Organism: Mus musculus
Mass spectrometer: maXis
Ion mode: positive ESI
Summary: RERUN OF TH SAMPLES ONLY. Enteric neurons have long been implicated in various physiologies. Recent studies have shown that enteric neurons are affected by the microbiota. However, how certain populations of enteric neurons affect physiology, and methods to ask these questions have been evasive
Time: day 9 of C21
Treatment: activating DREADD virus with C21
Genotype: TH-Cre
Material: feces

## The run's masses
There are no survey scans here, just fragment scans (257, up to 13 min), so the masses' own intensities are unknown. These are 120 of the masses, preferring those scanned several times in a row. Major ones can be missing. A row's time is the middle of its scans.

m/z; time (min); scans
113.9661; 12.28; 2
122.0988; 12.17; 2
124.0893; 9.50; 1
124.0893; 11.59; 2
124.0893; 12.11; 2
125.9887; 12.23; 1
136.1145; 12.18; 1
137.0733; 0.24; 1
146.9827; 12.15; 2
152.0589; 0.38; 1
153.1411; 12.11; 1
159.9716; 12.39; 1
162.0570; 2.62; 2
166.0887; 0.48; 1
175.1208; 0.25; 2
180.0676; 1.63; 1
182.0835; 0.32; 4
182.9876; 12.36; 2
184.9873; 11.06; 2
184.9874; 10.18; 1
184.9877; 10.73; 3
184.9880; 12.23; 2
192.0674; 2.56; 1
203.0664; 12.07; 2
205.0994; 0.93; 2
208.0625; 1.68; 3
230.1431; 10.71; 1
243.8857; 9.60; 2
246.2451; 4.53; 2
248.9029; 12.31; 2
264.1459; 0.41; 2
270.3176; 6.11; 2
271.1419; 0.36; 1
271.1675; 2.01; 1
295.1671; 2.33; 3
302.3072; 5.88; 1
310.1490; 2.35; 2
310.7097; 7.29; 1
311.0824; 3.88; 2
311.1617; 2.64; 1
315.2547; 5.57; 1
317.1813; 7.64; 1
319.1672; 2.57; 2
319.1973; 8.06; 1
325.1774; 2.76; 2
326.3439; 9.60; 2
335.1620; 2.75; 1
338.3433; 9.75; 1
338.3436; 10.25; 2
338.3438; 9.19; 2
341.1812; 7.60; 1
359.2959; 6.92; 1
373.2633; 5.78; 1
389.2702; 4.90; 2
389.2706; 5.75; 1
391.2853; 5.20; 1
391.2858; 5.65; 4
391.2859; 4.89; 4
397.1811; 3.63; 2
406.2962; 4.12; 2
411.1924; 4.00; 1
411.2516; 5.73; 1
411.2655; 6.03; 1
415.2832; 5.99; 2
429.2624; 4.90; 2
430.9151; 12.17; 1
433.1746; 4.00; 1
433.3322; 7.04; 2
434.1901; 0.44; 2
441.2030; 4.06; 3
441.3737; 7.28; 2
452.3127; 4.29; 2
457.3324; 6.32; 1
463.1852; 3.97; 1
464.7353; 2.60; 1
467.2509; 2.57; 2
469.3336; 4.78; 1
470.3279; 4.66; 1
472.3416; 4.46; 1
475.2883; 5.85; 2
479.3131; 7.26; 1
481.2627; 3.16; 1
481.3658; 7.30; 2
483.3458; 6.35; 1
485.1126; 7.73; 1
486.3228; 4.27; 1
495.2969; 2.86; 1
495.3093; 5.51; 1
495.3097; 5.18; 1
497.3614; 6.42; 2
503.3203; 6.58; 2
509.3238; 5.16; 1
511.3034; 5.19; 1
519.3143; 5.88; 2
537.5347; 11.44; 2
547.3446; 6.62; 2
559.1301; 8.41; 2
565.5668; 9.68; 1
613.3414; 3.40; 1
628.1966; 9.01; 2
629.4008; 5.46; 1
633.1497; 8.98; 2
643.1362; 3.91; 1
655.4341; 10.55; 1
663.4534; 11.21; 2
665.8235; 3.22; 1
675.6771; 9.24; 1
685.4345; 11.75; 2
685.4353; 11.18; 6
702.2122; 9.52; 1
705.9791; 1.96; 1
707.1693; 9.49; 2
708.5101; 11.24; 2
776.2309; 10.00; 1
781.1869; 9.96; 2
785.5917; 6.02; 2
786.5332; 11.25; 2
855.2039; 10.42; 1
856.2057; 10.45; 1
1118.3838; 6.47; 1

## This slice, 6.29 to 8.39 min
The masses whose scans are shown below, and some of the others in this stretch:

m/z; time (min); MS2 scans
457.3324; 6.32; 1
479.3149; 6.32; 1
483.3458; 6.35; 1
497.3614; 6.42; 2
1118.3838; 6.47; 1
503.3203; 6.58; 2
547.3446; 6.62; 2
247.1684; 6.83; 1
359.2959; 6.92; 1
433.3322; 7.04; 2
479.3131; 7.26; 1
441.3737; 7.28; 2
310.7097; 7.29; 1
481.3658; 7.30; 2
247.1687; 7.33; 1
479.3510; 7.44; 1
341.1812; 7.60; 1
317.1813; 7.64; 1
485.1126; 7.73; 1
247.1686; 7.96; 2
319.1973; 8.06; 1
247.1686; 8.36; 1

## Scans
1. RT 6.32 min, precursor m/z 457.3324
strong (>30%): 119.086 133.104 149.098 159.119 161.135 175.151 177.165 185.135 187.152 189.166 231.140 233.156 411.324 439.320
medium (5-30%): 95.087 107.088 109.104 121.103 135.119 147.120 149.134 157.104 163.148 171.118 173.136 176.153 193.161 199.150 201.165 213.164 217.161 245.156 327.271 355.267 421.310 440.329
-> C29H45O4+; most likely C29H44O4 as [M+H]+. No structure assigned. Estimated probability 0.85.
Chance of each structure for C29H44O4 [M+H]+:
- 30-Norhederagenin, C=C1CCC2(C(=O)O)CCC3(C)C(=CCC4C5(C)CCC(O)C(C)(CO)C5CCC43C)C2C1, p=0.11
- CC(C)=CCCC1=C2C(CC3(C)C2CC(O)C2C4(C)CCC(O)C(C)C4CCC23C)OC1=O, p=0.04
- none of these, p=0.85
Assigned peaks:
- 355.267: C24H35O2+
- 327.271: C23H35O+
- 245.156: C16H21O2+
- 233.156: C15H21O2+
- 231.140: C15H19O2+
- 217.161: C15H21O+
- 201.165: C15H21+
- 199.150: C15H19+
- 193.161: C13H21O+
- 189.166: C14H21+
- 185.135: C14H17+
- 177.165: C13H21+
- 175.151: C13H19+
- 173.136: C13H17+
- 171.118: C13H15+
- 161.135: C12H17+
- 159.119: C12H15+
- 157.104: C12H13+
- 149.134: C11H17+
- 149.098: C10H13O+
- 135.119: C10H15+
- 133.104: C10H13+
- 121.103: C9H13+
- 119.086: C9H11+
- 95.087: C7H11+

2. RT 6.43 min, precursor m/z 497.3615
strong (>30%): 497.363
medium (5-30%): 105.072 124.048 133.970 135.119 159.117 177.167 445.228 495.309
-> Fragments with one fitting formula: 135.119 C10H15+, 105.072 C8H9+. No formula scored well. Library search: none.

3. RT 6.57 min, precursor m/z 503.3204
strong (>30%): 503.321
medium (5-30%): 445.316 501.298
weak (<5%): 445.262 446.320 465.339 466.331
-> C24H48NaO9+; most likely C24H48O9 as [M+Na]+. No structure assigned. Estimated probability 0.80.
Chance of each structure for C24H48O9 [M+Na]+:
- CCCCCCCCCCOCCOCCOCCOCCOCCOCCOCC(=O)O, p=0.46
- none of these, p=0.54
Assigned peaks:
- 503.321: C24H48NaO9+ (precursor)
- 445.316: C22H46NaO7+ loss of C2H2O2

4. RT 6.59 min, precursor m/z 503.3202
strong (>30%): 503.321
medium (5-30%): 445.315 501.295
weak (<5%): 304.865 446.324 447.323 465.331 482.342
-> C24H48NaO9+; most likely C24H48O9 as [M+Na]+. No structure assigned. This scan alone may not settle the call. Estimated probability 0.74.
Chance of each structure for C24H48O9 [M+Na]+:
- CCCCCCCCCCOCCOCCOCCOCCOCCOCCOCC(=O)O, p=0.33
- none of these, p=0.67
Assigned peaks:
- 503.321: C24H48NaO9+ (precursor)
- 445.315: C22H46NaO7+ loss of C2H2O2

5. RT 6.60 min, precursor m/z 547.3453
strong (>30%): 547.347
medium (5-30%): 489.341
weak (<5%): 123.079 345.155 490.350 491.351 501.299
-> C26H52NaO10+; most likely C26H52O10 as [M+Na]+. No structure assigned. This scan alone may not settle the call. Estimated probability 0.84.
Chance of each structure for C26H52O10 [M+Na]+:
- CCCCCCCCCCOCCOCCOCCOCCOCCOCCOCCOCC(=O)O, p=0.37
- none of these, p=0.63
Assigned peaks:
- 547.347: C26H52NaO10+ (precursor)
- 489.341: C24H50NaO8+ loss of C2H2O2
- 345.155: C14H26NaO8+
- 123.079: C6H12NaO+

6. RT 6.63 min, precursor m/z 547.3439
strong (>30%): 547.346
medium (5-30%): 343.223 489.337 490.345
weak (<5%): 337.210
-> Tentative composition C26H52NaO10+. This scan alone may not settle the call.

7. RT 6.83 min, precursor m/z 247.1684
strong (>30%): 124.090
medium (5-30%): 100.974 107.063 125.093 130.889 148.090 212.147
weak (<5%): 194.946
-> Tentative composition C12H19N6+. This spectrum alone may not be enough to confirm it. Much of the strong signal is not assigned to this ion.

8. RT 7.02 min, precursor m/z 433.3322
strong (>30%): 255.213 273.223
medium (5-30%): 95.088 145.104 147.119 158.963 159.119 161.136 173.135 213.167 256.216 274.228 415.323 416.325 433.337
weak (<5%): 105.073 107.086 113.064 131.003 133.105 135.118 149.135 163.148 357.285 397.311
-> Tentatively Barbourgenin, CC1C2C(CC3C4CCC5CC(O)CCC5(C)C4CCC32C)OC12CCC(CO)CO2 or a related isomer (C27H44O4, [M+H]+). Estimated probability 0.50.
Assigned peaks:
- 433.337: C27H45O4+ (precursor)
- 415.323: C27H43O3+ loss of H2O
- 357.285: C24H37O2+ loss of C3H8O2
- 273.223: C19H29O+
- 255.213: C19H27+
- 213.167: C16H21+
- 173.135: C13H17+
- 159.119: C12H15+
- 149.135: C11H17+
- 147.119: C11H15+
- 145.104: C11H13+
- 107.086: C8H11+

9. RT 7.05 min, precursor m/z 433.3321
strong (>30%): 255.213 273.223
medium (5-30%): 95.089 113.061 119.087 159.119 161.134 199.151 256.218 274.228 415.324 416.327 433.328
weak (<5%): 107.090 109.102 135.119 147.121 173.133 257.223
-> Tentatively Barbourgenin, CC1C2C(CC3C4CCC5CC(O)CCC5(C)C4CCC32C)OC12CCC(CO)CO2 or a related isomer (C27H44O4, [M+H]+). Estimated probability 0.50.
Assigned peaks:
- 415.324: C27H43O3+ loss of H2O
- 273.223: C19H29O+
- 255.213: C19H27+
- 199.151: C15H19+
- 173.133: C13H17+
- 161.134: C12H17+
- 159.119: C12H15+
- 135.119: C10H15+
- 119.087: C9H11+
- 113.061: C6H9O2+
- 109.102: C8H13+

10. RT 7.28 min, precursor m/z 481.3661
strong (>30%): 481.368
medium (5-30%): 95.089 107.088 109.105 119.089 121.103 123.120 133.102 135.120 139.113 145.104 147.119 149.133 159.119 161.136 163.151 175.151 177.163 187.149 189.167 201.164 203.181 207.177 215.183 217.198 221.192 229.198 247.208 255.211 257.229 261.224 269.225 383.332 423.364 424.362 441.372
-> C30H50NaO3+; most likely C30H50O3 as [M+Na]+. No structure assigned. Estimated probability 0.86.
Assigned peaks:
- 481.368: C30H50NaO3+ (precursor)
- 261.224: C18H29O+
- 257.229: C19H29+
- 229.198: C17H25+
- 217.198: C16H25+
- 215.183: C16H23+
- 207.177: C14H23O+
- 203.181: C15H23+
- 189.167: C14H21+
- 175.151: C13H19+
- 163.151: C12H19+
- 159.119: C12H15+
- 149.133: C11H17+
- 147.119: C11H15+
- 145.104: C11H13+
- 139.113: C9H15O+
- 133.102: C10H13+
- 121.103: C9H13+

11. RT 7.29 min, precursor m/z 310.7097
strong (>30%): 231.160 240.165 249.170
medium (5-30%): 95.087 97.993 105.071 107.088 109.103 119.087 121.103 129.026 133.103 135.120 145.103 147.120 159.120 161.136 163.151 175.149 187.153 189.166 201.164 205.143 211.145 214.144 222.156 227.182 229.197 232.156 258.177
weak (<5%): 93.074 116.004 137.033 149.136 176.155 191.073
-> Fragments with one fitting formula: 109.103 C8H13+, 107.088 C8H11+, 105.071 C8H9+, 95.087 C7H11+. No formula scored well. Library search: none.

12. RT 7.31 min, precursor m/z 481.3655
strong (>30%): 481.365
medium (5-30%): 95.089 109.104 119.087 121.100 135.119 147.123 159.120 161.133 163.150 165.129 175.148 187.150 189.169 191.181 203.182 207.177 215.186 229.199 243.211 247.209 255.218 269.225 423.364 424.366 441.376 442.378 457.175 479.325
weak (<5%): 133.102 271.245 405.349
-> Tentative composition C30H50NaO3+. Estimated probability 0.66.
Assigned peaks:
- 481.365: C30H50NaO3+ (precursor)
- 247.209: C17H27O+
- 229.199: C17H25+
- 207.177: C14H23O+
- 203.182: C15H23+
- 191.181: C14H23+
- 187.150: C14H19+
- 165.129: C11H17O+
- 163.150: C12H19+
- 135.119: C10H15+
- 133.102: C10H13+
- 119.087: C9H11+
- 109.104: C8H13+

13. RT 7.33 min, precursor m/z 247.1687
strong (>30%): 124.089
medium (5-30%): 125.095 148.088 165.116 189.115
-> Tentative composition C12H19N6+. Estimated probability 0.74.
Assigned peaks:
- 189.115: C10H13N4+ loss of C2H6N2
- 165.116: C8H13N4+ loss of C4H6N2
- 148.088: C8H10N3+ loss of C4H9N3
- 124.089: C6H10N3+

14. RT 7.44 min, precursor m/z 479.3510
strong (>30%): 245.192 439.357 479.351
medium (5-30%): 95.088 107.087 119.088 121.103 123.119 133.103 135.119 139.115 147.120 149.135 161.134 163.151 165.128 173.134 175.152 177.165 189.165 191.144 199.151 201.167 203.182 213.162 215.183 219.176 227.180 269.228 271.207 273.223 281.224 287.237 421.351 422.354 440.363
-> Fragments with one fitting formula: 163.151 C12H19+, 161.134 C12H17+, 149.135 C11H17+, 135.119 C10H15+, 133.103 C10H13+, 123.119 C9H15+, 121.103 C9H13+, 107.087 C8H11+, 95.088 C7H11+. Tentative formulas, best first: C27H47N2O5+, score 0.22. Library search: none.

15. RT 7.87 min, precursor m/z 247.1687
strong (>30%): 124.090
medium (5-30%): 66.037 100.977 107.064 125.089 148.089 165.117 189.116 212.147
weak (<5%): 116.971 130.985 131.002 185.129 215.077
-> Tentative composition C12H19N6+. This scan alone may not settle the call. Much of the strong signal is not assigned to this ion.

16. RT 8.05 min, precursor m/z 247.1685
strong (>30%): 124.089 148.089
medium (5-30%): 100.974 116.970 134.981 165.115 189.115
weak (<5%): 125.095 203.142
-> Tentative composition C12H19N6+. Estimated probability 0.74.
Assigned peaks:
- 189.115: C10H13N4+ loss of C2H6N2
- 165.115: C8H13N4+ loss of C4H6N2
- 148.089: C8H10N3+ loss of C4H9N3
- 124.089: C6H10N3+

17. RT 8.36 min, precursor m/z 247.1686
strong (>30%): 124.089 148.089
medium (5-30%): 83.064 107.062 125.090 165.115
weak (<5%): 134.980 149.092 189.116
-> Tentative composition C12H19N6+. Estimated probability 0.74.
Assigned peaks:
- 165.115: C8H13N4+ loss of C4H6N2
- 148.089: C8H10N3+ loss of C4H9N3
- 124.089: C6H10N3+
- 107.062: C6H7N2+

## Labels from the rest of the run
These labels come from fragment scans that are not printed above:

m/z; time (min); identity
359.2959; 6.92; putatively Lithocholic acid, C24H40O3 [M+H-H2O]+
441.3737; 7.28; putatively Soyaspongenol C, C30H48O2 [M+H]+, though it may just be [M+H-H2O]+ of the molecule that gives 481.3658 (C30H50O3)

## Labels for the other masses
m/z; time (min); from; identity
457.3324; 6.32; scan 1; probably C29H44O4 [M+H]+
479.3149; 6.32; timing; probably [M+Na]+ of the molecule that gives 457.3324 (C29H44O4)
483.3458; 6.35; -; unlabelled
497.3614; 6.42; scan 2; unlabelled
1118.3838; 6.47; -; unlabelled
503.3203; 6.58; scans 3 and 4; probably C24H48O9 [M+Na]+
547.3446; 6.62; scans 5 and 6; probably C26H52O10 [M+Na]+
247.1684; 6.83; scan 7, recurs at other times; tentatively C12H19N6+ (the spectrum may be mixed) (perhaps background, or a peak's tail)
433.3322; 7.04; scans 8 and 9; tentatively Barbourgenin or an isomer, C27H44O4 [M+H]+
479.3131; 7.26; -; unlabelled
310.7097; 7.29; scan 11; unlabelled
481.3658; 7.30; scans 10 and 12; probably C30H50O3 [M+Na]+
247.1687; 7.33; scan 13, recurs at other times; tentatively C12H19N6+ (perhaps background, or a peak's tail)
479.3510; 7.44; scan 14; unlabelled
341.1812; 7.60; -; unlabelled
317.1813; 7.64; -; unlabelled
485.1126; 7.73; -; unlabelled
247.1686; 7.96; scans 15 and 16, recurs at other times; tentatively C12H19N6+ (the spectrum may be mixed) (perhaps background, or a peak's tail)
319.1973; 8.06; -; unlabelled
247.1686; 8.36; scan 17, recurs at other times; tentatively C12H19N6+ (perhaps background, or a peak's tail)

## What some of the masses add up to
- At 6.32 min, 2 masses probably come from one molecule, C29H44O4: 457.3324 [M+H]+ and 479.3149 [M+Na]+.